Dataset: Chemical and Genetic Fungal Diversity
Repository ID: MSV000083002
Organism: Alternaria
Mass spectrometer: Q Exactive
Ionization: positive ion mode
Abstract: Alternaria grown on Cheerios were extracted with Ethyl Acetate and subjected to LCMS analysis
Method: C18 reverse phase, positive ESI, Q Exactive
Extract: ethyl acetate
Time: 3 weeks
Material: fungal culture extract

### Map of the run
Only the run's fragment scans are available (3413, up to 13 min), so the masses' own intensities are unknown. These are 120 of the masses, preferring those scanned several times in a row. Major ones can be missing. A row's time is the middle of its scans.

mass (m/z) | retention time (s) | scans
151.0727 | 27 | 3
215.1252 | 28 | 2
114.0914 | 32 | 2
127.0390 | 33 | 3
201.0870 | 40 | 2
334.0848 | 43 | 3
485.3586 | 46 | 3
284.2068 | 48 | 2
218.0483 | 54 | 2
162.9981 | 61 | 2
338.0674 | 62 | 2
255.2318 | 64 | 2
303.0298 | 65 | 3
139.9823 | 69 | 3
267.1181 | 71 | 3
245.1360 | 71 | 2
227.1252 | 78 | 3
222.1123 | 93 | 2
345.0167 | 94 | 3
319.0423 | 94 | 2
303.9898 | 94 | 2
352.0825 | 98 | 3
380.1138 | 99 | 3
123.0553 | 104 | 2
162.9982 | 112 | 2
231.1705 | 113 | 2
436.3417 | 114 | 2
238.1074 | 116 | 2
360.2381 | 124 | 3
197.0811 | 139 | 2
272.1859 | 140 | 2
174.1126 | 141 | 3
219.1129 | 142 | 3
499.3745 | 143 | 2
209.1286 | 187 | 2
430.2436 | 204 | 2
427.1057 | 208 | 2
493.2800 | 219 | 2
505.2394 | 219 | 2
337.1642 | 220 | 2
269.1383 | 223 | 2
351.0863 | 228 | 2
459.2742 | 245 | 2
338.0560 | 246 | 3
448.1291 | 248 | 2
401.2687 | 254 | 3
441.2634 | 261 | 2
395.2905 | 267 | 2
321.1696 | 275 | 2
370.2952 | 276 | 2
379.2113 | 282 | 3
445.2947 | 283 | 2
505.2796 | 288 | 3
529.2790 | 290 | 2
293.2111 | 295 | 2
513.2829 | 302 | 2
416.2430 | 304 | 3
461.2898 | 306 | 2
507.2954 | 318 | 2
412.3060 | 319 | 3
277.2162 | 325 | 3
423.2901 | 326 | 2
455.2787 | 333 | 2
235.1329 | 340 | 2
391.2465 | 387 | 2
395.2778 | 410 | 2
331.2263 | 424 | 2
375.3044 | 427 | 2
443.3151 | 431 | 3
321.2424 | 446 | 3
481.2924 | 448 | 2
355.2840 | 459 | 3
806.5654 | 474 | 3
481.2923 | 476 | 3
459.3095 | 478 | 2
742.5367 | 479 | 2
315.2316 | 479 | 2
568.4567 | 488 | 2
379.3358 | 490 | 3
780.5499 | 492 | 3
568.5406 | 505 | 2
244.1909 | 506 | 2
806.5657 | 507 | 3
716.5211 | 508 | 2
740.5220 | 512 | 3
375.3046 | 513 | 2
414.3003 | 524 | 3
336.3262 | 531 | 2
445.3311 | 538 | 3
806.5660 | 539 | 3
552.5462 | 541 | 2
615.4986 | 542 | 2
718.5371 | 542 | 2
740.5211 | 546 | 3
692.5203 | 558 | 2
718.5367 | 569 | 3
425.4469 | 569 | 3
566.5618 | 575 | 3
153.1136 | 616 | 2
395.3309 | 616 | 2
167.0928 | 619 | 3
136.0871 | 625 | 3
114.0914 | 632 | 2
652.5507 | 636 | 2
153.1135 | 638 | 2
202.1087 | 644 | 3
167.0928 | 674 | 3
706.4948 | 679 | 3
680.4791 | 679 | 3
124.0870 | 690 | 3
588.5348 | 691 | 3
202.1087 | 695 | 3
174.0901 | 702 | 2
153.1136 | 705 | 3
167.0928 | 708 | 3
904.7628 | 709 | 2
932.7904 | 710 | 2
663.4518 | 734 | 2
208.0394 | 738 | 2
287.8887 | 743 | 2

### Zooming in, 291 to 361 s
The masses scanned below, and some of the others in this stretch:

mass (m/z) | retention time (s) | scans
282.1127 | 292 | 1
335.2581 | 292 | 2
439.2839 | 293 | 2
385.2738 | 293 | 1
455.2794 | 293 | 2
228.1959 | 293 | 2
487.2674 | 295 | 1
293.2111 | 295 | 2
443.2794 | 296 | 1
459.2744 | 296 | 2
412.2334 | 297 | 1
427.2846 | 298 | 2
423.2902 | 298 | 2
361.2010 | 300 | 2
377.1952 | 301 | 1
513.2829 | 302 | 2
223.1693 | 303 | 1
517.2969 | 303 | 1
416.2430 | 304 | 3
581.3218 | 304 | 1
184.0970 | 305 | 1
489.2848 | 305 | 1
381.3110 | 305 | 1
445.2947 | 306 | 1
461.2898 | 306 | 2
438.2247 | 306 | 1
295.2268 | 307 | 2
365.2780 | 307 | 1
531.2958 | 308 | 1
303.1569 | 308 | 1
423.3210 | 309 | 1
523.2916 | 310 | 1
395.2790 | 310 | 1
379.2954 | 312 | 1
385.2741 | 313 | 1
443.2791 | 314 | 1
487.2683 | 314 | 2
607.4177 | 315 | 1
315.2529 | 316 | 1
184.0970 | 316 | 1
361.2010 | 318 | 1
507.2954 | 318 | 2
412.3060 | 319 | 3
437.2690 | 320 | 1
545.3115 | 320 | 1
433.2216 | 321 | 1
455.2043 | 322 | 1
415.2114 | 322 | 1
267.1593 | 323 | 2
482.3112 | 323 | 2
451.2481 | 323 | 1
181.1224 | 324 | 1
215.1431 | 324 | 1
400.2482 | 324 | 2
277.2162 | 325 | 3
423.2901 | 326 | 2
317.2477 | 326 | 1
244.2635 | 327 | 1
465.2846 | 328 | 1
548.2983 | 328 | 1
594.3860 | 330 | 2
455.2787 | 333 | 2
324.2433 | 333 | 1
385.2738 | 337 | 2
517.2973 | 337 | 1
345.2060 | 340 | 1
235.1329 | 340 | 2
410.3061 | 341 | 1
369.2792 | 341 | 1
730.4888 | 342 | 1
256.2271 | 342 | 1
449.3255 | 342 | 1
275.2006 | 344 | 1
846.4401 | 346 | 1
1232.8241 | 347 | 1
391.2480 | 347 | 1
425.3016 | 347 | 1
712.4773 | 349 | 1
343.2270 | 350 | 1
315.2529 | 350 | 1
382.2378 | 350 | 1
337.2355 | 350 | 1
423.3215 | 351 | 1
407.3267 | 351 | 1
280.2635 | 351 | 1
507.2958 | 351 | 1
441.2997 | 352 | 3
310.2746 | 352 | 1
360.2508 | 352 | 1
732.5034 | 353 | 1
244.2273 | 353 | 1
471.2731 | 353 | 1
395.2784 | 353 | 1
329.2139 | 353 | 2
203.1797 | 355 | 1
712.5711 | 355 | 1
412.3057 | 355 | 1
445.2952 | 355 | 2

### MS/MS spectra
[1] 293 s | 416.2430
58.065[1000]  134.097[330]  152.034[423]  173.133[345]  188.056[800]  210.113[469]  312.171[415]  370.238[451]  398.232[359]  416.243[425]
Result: Likely formula C24H33NO5 ([M+H]+, ion C24H34NO5+).
Assigned peaks:
58.065 = C3H8N+
134.097 = C9H12N+
152.034 = C7H6NO3+
173.133 = C13H17+
188.056 = C7H10NO5+
210.113 = C11H16NO3+
370.238 = C23H32NO3+
398.232 = C24H32NO4+
416.243 = precursor

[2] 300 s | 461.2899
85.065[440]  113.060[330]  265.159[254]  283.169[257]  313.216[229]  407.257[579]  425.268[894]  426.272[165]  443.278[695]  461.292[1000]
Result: The ion is C27H41O6+.
Assigned peaks:
85.065 = C5H9O+
113.060 = C6H9O2+
283.169 = C19H23O2+
313.216 = C21H29O2+
407.257 = C27H35O3+
425.268 = C27H37O4+
443.278 = C27H39O5+
461.292 = precursor

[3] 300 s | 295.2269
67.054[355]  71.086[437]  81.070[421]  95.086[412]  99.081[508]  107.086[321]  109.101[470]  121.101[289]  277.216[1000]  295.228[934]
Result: The ion is C18H31O3+. Class: Fatty Acyls.
Assigned peaks:
67.054 = C5H7+
71.086 = C5H11+
81.070 = C6H9+
95.086 = C7H11+
99.081 = C6H11O+
107.086 = C8H11+
109.101 = C8H13+
277.216 = C18H29O2+
295.228 = precursor

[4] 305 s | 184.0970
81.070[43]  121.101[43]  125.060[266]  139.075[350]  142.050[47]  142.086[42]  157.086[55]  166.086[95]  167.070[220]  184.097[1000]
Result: Likely formula C9H13NO3 ([M+H]+, ion C9H14NO3+).
Chance of each structure for C9H13NO3 [M+H]+:
0.15 3-Aipta, CC(=O)C1=C(O)C(C(C)C)NC1=O
0.85 none of these
Assigned peaks:
81.070 = C6H9+
125.060 = C7H9O2+
139.075 = C8H11O2+
142.050 = C6H8NO3+
142.086 = C7H12NO2+
157.086 = C8H13O3+
166.086 = C9H12NO2+
167.070 = C9H11O3+
184.097 = precursor

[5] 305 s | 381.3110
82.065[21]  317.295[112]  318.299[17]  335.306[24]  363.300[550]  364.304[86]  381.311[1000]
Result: The ion is C22H41N2O3+.
Assigned peaks:
317.295 = C21H37N2+
335.306 = C21H39N2O+
363.300 = C22H39N2O2+
381.311 = precursor

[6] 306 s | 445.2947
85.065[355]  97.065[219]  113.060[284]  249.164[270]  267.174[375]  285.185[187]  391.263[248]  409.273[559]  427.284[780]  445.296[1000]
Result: The ion is C27H41O5+. Class: Steroids and steroid derivatives.
Assigned peaks:
85.065 = C5H9O+
97.065 = C6H9O+
113.060 = C6H9O2+
267.174 = C19H23O+
285.185 = C19H25O2+
391.263 = C27H35O2+
409.273 = C27H37O3+
427.284 = C27H39O4+
445.296 = precursor

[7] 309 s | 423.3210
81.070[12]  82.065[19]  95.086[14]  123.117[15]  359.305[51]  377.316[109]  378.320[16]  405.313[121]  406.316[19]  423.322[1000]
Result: Likely formula C24H42N2O4 ([M+H]+, ion C24H43N2O4+).
Assigned peaks:
81.070 = C6H9+
82.065 = C5H8N+
95.086 = C7H11+
359.305 = C23H39N2O+
377.316 = C23H41N2O2+
405.313 = C24H41N2O3+
423.322 = precursor

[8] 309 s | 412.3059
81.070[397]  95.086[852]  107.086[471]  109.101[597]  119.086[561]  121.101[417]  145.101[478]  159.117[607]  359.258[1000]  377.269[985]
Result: The ion is C23H42NO5+.
Assigned peaks:
81.070 = C6H9+
95.086 = C7H11+
107.086 = C8H11+
109.101 = C8H13+
119.086 = C9H11+
145.101 = C11H13+
159.117 = C12H15+
359.258 = C23H35O3+
377.269 = C23H37O4+

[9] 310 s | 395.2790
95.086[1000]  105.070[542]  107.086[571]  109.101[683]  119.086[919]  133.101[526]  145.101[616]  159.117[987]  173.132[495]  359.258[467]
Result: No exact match. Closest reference: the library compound, CC1CCC2(CO)C(C(=O)O)=CCCC2C1(C)CCC(CO)CCO ([M+H-H2O]+ 337.2373), shifted by +58.0419 (+C3H6O). Ion formula C23H39O5+. The scaffold is a hypothesis.
Assigned peaks:
95.086 = C7H11+
105.070 = C8H9+
107.086 = C8H11+
109.101 = C8H13+
119.086 = C9H11+
145.101 = C11H13+
159.117 = C12H15+
173.132 = C13H17+
359.258 = C23H35O3+

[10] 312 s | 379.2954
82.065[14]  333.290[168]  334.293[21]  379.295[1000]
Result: The ion is C22H39N2O3+.
Assigned peaks:
82.065 = C5H8N+
333.290 = C21H37N2O+
379.295 = precursor

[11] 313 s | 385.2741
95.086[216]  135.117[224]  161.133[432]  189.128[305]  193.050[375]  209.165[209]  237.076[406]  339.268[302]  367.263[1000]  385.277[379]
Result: The ion is C25H37O3+. Class: Steroids and steroid derivatives.
Assigned peaks:
95.086 = C7H11+
135.117 = C10H15+
161.133 = C12H17+
189.128 = C13H17O+
339.268 = C24H35O+
367.263 = C25H35O2+
385.277 = precursor

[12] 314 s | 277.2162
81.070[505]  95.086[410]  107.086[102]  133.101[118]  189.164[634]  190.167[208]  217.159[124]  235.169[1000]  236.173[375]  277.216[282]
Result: The ion is C18H29O2+.
Assigned peaks:
81.070 = C6H9+
95.086 = C7H11+
107.086 = C8H11+
189.164 = C14H21+
217.159 = C15H21O+
235.169 = C15H23O2+
277.216 = precursor

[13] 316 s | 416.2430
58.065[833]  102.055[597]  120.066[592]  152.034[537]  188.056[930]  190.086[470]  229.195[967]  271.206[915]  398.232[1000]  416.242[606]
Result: The ion is C24H34NO5+.
Assigned peaks:
58.065 = C3H8N+
102.055 = C4H8NO2+
120.066 = C4H10NO3+
152.034 = C7H6NO3+
188.056 = C7H10NO5+
190.086 = C11H12NO2+
229.195 = C17H25+
271.206 = C19H27O+
398.232 = C24H32NO4+
416.242 = precursor

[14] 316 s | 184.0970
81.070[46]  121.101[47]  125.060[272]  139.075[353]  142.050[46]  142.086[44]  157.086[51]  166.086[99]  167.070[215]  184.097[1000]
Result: Likely formula C9H13NO3 ([M+H]+, ion C9H14NO3+).
Chance of each structure for C9H13NO3 [M+H]+:
0.15 3-Aipta, CC(=O)C1=C(O)C(C(C)C)NC1=O
0.85 none of these
Assigned peaks:
81.070 = C6H9+
125.060 = C7H9O2+
139.075 = C8H11O2+
142.050 = C6H8NO3+
142.086 = C7H12NO2+
157.086 = C8H13O3+
166.086 = C9H12NO2+
167.070 = C9H11O3+
184.097 = precursor

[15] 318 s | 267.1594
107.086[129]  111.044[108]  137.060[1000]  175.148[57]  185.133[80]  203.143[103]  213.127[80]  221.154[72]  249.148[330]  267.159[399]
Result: The ion is C15H23O4+.
Assigned peaks:
107.086 = C8H11+
111.044 = C6H7O2+
137.060 = C8H9O2+
175.148 = C13H19+
185.133 = C14H17+
203.143 = C14H19O+
213.127 = C15H17O+
221.154 = C14H21O2+
249.148 = C15H21O3+
267.159 = precursor

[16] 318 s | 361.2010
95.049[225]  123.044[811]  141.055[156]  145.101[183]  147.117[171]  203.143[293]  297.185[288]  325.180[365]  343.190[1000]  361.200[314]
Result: The ion is C21H29O5+. Class: Prenol lipids.
Assigned peaks:
95.049 = C6H7O+
123.044 = C7H7O2+
141.055 = C7H9O3+
145.101 = C11H13+
147.117 = C11H15+
203.143 = C14H19O+
297.185 = C20H25O2+
325.180 = C21H25O3+
343.190 = C21H27O4+
361.200 = precursor

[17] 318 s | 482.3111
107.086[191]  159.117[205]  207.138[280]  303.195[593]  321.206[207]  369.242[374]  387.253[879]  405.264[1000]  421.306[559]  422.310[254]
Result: Likely formula C26H40O7 ([M+NH4]+, ion C26H44NO7+).
Assigned peaks:
107.086 = C8H11+
159.117 = C12H15+
207.138 = C13H19O2+
303.195 = C19H27O3+
321.206 = C19H29O4+
369.242 = C24H33O3+
387.253 = C24H35O4+
405.264 = C24H37O5+

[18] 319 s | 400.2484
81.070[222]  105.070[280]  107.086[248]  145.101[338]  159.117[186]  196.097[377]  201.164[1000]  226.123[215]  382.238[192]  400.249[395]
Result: [M+H]+ of C24H33NO4. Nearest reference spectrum Altersetin, CC=CC=CC1C=CC2CC(C)CCC2C1(C)C(O)=C1C(=O)C(C(C)O)N=C1O; the fit is partial, so an isomer is as likely. Could also be CC=CC=CC1C=CC2CC(C)CCC2C1(C)C(=O)c1c(O)[nH]c(C(C)O)c1O. (Organoheterocyclic compounds / Pyrrolines).
Assigned peaks:
81.070 = C6H9+
105.070 = C8H9+
107.086 = C8H11+
145.101 = C11H13+
159.117 = C12H15+
196.097 = C10H14NO3+
201.164 = C15H21+
382.238 = C24H32NO3+
400.249 = precursor

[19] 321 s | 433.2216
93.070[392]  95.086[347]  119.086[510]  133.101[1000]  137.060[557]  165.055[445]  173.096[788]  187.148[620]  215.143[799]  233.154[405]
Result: Likely formula C24H32O7 ([M+H]+, ion C24H33O7+). This ion alone may not settle the call.
Assigned peaks:
93.070 = C7H9+
95.086 = C7H11+
119.086 = C9H11+
137.060 = C8H9O2+
165.055 = C9H9O3+
173.096 = C12H13O+
187.148 = C14H19+
215.143 = C15H19O+
233.154 = C15H21O2+

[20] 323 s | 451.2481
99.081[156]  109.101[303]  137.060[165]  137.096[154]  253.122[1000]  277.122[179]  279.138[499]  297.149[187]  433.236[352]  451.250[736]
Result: The ion is C28H35O5+.
Assigned peaks:
99.081 = C6H11O+
109.101 = C8H13+
137.060 = C8H9O2+
137.096 = C9H13O+
253.122 = C17H17O2+
277.122 = C19H17O2+
279.138 = C19H19O2+
297.149 = C19H21O3+
433.236 = C28H33O4+
451.250 = precursor

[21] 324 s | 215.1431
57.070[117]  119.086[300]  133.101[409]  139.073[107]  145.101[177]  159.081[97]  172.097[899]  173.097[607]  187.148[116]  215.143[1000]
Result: The ion is C15H19O+.
Assigned peaks:
57.070 = C4H9+
119.086 = C9H11+
145.101 = C11H13+
159.081 = C11H11O+
173.097 = C12H13O+
187.148 = C14H19+
215.143 = precursor

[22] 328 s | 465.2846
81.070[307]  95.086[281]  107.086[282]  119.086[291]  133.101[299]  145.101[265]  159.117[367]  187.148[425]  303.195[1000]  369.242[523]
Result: Appears at about the same time as scan 17, and together they fit one molecule, C26H40O7, as [M+NH4]+ there and [M+H]+ here. The ion is then C26H41O7+.
Assigned peaks:
81.070 = C6H9+
95.086 = C7H11+
107.086 = C8H11+
119.086 = C9H11+
145.101 = C11H13+
159.117 = C12H15+
187.148 = C14H19+
303.195 = C19H27O3+
369.242 = C24H33O3+

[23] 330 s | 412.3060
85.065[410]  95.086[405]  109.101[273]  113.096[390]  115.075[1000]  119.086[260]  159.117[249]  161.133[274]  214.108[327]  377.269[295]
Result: The ion is C23H42NO5+.
Assigned peaks:
85.065 = C5H9O+
95.086 = C7H11+
109.101 = C8H13+
113.096 = C7H13O+
115.075 = C6H11O2+
119.086 = C9H11+
159.117 = C12H15+
161.133 = C12H17+
214.108 = C10H16NO4+
377.269 = C23H37O4+

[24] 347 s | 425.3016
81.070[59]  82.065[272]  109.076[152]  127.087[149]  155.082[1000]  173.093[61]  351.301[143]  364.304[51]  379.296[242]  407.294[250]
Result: Best ion formula, uncertain: C23H41N2O5+.
Assigned peaks:
81.070 = C6H9+
82.065 = C5H8N+
109.076 = C6H9N2+
127.087 = C6H11N2O+
155.082 = C7H11N2O2+
173.093 = C7H13N2O3+
351.301 = C21H39N2O2+
379.296 = C22H39N2O3+

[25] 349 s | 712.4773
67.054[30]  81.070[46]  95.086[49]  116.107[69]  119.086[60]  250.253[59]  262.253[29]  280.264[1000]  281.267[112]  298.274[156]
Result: Fragments with one fitting formula: 119.086 C9H11+, 116.107 C6H14NO+. Tentative formulas, best first: C42H66NO8+ 0.39.

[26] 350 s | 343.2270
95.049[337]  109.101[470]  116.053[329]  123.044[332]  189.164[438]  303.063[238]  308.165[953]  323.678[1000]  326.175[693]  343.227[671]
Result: The ion is C22H31O3+. Class: Prenol lipids.
Assigned peaks:
95.049 = C6H7O+
109.101 = C8H13+
123.044 = C7H7O2+
189.164 = C14H21+
343.227 = precursor

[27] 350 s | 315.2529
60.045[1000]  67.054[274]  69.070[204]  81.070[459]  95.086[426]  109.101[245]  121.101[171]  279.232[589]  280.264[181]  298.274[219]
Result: The ion is C18H35O4+.
Assigned peaks:
67.054 = C5H7+
69.070 = C5H9+
81.070 = C6H9+
95.086 = C7H11+
109.101 = C8H13+
279.232 = C18H31O2+

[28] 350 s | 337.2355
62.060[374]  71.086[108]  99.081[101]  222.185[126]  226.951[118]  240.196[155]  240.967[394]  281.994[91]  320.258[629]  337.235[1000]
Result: Best ion formula, uncertain: C18H34NaO4+. Much of the strong signal is not assigned to this ion.

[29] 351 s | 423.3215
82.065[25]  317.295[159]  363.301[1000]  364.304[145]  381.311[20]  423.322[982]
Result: Likely formula C24H42N2O4 ([M+H]+, ion C24H43N2O4+). Class: Carboxylic acids and derivatives.
Assigned peaks:
317.295 = C21H37N2+
363.301 = C22H39N2O2+
423.322 = precursor

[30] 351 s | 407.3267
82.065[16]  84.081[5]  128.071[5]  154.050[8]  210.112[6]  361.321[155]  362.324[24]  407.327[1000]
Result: Likely formula C24H42N2O3 ([M+H]+, ion C24H43N2O3+).
Assigned peaks:
82.065 = C5H8N+
154.050 = C7H8NO3+
210.112 = C11H16NO3+
361.321 = C23H41N2O+
407.327 = precursor

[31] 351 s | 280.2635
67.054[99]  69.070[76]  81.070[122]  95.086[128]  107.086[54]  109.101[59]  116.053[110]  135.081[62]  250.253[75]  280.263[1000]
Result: A weak lead: SPB 18:2;O2, C18H35NO2, [M+H-H2O]+.
Assigned peaks:
67.054 = C5H7+
69.070 = C5H9+
81.070 = C6H9+
95.086 = C7H11+
107.086 = C8H11+
109.101 = C8H13+
135.081 = C9H11O+
250.253 = C17H32N+
280.263 = precursor

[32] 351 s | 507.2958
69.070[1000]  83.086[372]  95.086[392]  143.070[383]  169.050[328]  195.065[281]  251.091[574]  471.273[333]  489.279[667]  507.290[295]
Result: Likely formula C28H42O8 ([M+H]+, ion C28H43O8+).
Assigned peaks:
69.070 = C5H9+
83.086 = C6H11+
95.086 = C7H11+
143.070 = C7H11O3+
169.050 = C8H9O4+
195.065 = C10H11O4+
251.091 = C13H15O5+
507.290 = precursor

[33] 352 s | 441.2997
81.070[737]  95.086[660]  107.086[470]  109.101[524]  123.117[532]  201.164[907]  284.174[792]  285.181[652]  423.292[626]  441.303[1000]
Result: Fragments with one fitting formula: 109.101 C8H13+, 107.086 C8H11+, 95.086 C7H11+, 81.070 C6H9+.

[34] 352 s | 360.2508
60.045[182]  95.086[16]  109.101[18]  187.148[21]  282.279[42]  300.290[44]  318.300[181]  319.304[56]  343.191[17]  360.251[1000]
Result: Best ion formula, uncertain: C20H35NNaO3+. This ion alone may not settle the call.

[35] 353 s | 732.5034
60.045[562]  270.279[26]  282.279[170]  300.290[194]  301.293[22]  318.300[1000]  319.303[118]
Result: Tentative formulas, best first: C42H70NO9+ 0.63. If right, neutral C42H69NO9, [M+H]+. If C42H70NO9+: assigned ions: 318.300 C18H40NO3+, 300.290 C18H38NO2+, 282.279 C18H36NO+, 60.045 C2H6NO+.

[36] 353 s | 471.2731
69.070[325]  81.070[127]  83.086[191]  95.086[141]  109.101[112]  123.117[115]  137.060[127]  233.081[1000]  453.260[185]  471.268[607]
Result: Tentative formulas, best first: C28H39O6+ 0.74; C21H44O9P+ 0.21. If C28H39O6+: fragment formulas: 233.081 C13H13O4+, 137.060 C8H9O2+, 109.101 C8H13+, 95.086 C7H11+, 83.086 C6H11+, 81.070 C6H9+, 69.070 C5H9+. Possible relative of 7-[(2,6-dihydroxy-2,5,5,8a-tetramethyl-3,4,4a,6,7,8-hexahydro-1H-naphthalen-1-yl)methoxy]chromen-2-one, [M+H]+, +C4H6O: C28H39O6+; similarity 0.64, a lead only.

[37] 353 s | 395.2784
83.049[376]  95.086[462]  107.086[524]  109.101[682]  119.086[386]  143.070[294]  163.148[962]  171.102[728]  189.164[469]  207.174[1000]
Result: The ion is C23H39O5+. A better scan would help confirm this.
Assigned peaks:
83.049 = C5H7O+
95.086 = C7H11+
107.086 = C8H11+
109.101 = C8H13+
119.086 = C9H11+
143.070 = C7H11O3+
163.148 = C12H19+
171.102 = C9H15O3+
189.164 = C14H21+
207.174 = C14H23O+

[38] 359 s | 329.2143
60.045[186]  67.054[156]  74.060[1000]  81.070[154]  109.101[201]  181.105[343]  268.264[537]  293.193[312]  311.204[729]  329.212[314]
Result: Mass differences fit H2O to 311.204, 2 H2O to 293.193. Fragments with one fitting formula: 109.101 C8H13+, 81.070 C6H9+, 74.060 C3H8NO+, 67.054 C5H7+, 60.045 C2H6NO+.

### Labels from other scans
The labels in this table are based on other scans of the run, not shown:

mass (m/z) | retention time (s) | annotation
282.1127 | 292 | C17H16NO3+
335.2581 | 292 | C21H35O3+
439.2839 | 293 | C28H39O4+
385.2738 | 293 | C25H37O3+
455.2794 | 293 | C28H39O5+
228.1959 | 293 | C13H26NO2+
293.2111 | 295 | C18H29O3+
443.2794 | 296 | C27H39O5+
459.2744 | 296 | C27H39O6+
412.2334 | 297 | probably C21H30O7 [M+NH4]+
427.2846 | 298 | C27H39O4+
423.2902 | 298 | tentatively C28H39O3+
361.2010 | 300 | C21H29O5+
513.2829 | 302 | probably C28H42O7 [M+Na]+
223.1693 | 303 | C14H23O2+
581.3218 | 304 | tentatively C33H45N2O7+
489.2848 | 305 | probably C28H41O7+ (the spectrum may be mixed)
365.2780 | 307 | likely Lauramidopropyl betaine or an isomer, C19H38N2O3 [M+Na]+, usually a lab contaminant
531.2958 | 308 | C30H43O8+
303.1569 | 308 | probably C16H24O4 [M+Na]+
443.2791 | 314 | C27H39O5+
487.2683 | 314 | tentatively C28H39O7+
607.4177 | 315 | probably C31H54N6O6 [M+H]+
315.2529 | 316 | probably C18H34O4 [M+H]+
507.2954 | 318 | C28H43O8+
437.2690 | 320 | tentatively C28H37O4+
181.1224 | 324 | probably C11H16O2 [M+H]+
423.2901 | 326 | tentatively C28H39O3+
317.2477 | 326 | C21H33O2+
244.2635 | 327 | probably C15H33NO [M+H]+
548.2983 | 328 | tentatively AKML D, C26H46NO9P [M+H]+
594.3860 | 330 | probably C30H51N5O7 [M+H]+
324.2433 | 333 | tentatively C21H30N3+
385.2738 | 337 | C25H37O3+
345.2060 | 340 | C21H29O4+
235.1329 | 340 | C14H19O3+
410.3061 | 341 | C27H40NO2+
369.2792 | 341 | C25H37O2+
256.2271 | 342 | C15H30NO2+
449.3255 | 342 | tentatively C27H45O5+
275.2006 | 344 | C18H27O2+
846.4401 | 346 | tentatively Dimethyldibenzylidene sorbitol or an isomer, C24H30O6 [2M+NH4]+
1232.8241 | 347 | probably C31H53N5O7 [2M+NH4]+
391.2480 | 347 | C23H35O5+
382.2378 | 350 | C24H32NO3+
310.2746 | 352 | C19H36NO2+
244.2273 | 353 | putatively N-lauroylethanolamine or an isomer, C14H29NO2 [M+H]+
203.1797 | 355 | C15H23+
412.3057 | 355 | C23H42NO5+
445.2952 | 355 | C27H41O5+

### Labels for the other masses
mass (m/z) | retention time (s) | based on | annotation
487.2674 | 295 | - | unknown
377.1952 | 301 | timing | probably [M+H-H2O]+ of the molecule that gives 412.2334 (C21H30O7)
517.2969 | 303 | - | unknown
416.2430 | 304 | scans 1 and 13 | probably C24H33NO5 [M+H]+
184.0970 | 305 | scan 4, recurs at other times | probably C9H13NO3 [M+H]+ (perhaps background, or a peak's tail)
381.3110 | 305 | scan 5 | C22H41N2O3+
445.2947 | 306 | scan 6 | C27H41O5+
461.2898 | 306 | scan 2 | C27H41O6+
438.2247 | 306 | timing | probably [M+Na]+ of the molecule that gives 416.2430 (C24H33NO5)
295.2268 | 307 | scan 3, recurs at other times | C18H31O3+ (perhaps background, or a peak's tail)
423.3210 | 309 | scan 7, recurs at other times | probably C24H42N2O4 [M+H]+ (perhaps background, or a peak's tail)
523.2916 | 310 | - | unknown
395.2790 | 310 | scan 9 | C23H39O5+
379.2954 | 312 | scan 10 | C22H39N2O3+
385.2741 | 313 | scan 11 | C25H37O3+
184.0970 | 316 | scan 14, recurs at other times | probably C9H13NO3 [M+H]+ (perhaps background, or a peak's tail)
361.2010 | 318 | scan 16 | C21H29O5+
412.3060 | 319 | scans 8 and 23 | C23H42NO5+
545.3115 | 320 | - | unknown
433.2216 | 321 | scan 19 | probably C24H32O7 [M+H]+
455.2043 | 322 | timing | probably [M+Na]+ of the molecule that gives 433.2216 (C24H32O7)
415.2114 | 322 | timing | probably [M+H-H2O]+ of the molecule that gives 433.2216 (C24H32O7)
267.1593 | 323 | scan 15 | C15H23O4+
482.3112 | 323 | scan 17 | probably C26H40O7 [M+NH4]+
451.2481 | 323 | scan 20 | C28H35O5+
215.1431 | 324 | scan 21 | C15H19O+
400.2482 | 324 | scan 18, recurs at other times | tentatively Altersetin or an isomer, C24H33NO4 [M+H]+ (perhaps background, or a peak's tail)
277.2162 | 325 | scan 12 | C18H29O2+
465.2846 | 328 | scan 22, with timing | probably [M+H]+ of the molecule that gives 482.3112 (C26H40O7)
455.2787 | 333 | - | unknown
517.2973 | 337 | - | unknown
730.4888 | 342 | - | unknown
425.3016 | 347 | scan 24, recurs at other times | tentatively C23H41N2O5+ (perhaps background, or a peak's tail)
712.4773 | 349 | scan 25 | unknown
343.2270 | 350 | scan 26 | C22H31O3+
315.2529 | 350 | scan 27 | C18H35O4+
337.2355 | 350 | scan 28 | tentatively C18H34NaO4+ (the spectrum may be mixed)
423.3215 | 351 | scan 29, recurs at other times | probably C24H42N2O4 [M+H]+ (perhaps background, or a peak's tail)
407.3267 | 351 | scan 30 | probably C24H42N2O3 [M+H]+
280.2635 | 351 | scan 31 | tentatively SPB 18:2;O2, C18H35NO2 [M+H-H2O]+
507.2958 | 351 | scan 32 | probably C28H42O8 [M+H]+
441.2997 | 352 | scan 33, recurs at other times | unknown (perhaps background, or a peak's tail)
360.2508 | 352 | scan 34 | tentatively C20H35NNaO3+
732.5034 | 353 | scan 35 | unknown
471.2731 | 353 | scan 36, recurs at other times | unknown (perhaps background, or a peak's tail)
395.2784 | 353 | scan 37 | probably C23H39O5+
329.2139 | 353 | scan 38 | unknown
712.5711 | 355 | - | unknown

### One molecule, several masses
- At 297 s, 2 masses probably come from one molecule, C21H30O7: 412.2334 [M+NH4]+ and 377.1952 [M+H-H2O]+.
- At 304 s, 2 masses probably come from one molecule, C24H33NO5: 416.2430 [M+H]+ and 438.2247 [M+Na]+.
- At 321 s, 3 masses probably come from one molecule, C24H32O7: 433.2216 [M+H]+, 455.2043 [M+Na]+ and 415.2114 [M+H-H2O]+.
- At 323 s, 2 masses probably come from one molecule, C26H40O7: 482.3112 [M+NH4]+ and 465.2846 [M+H]+.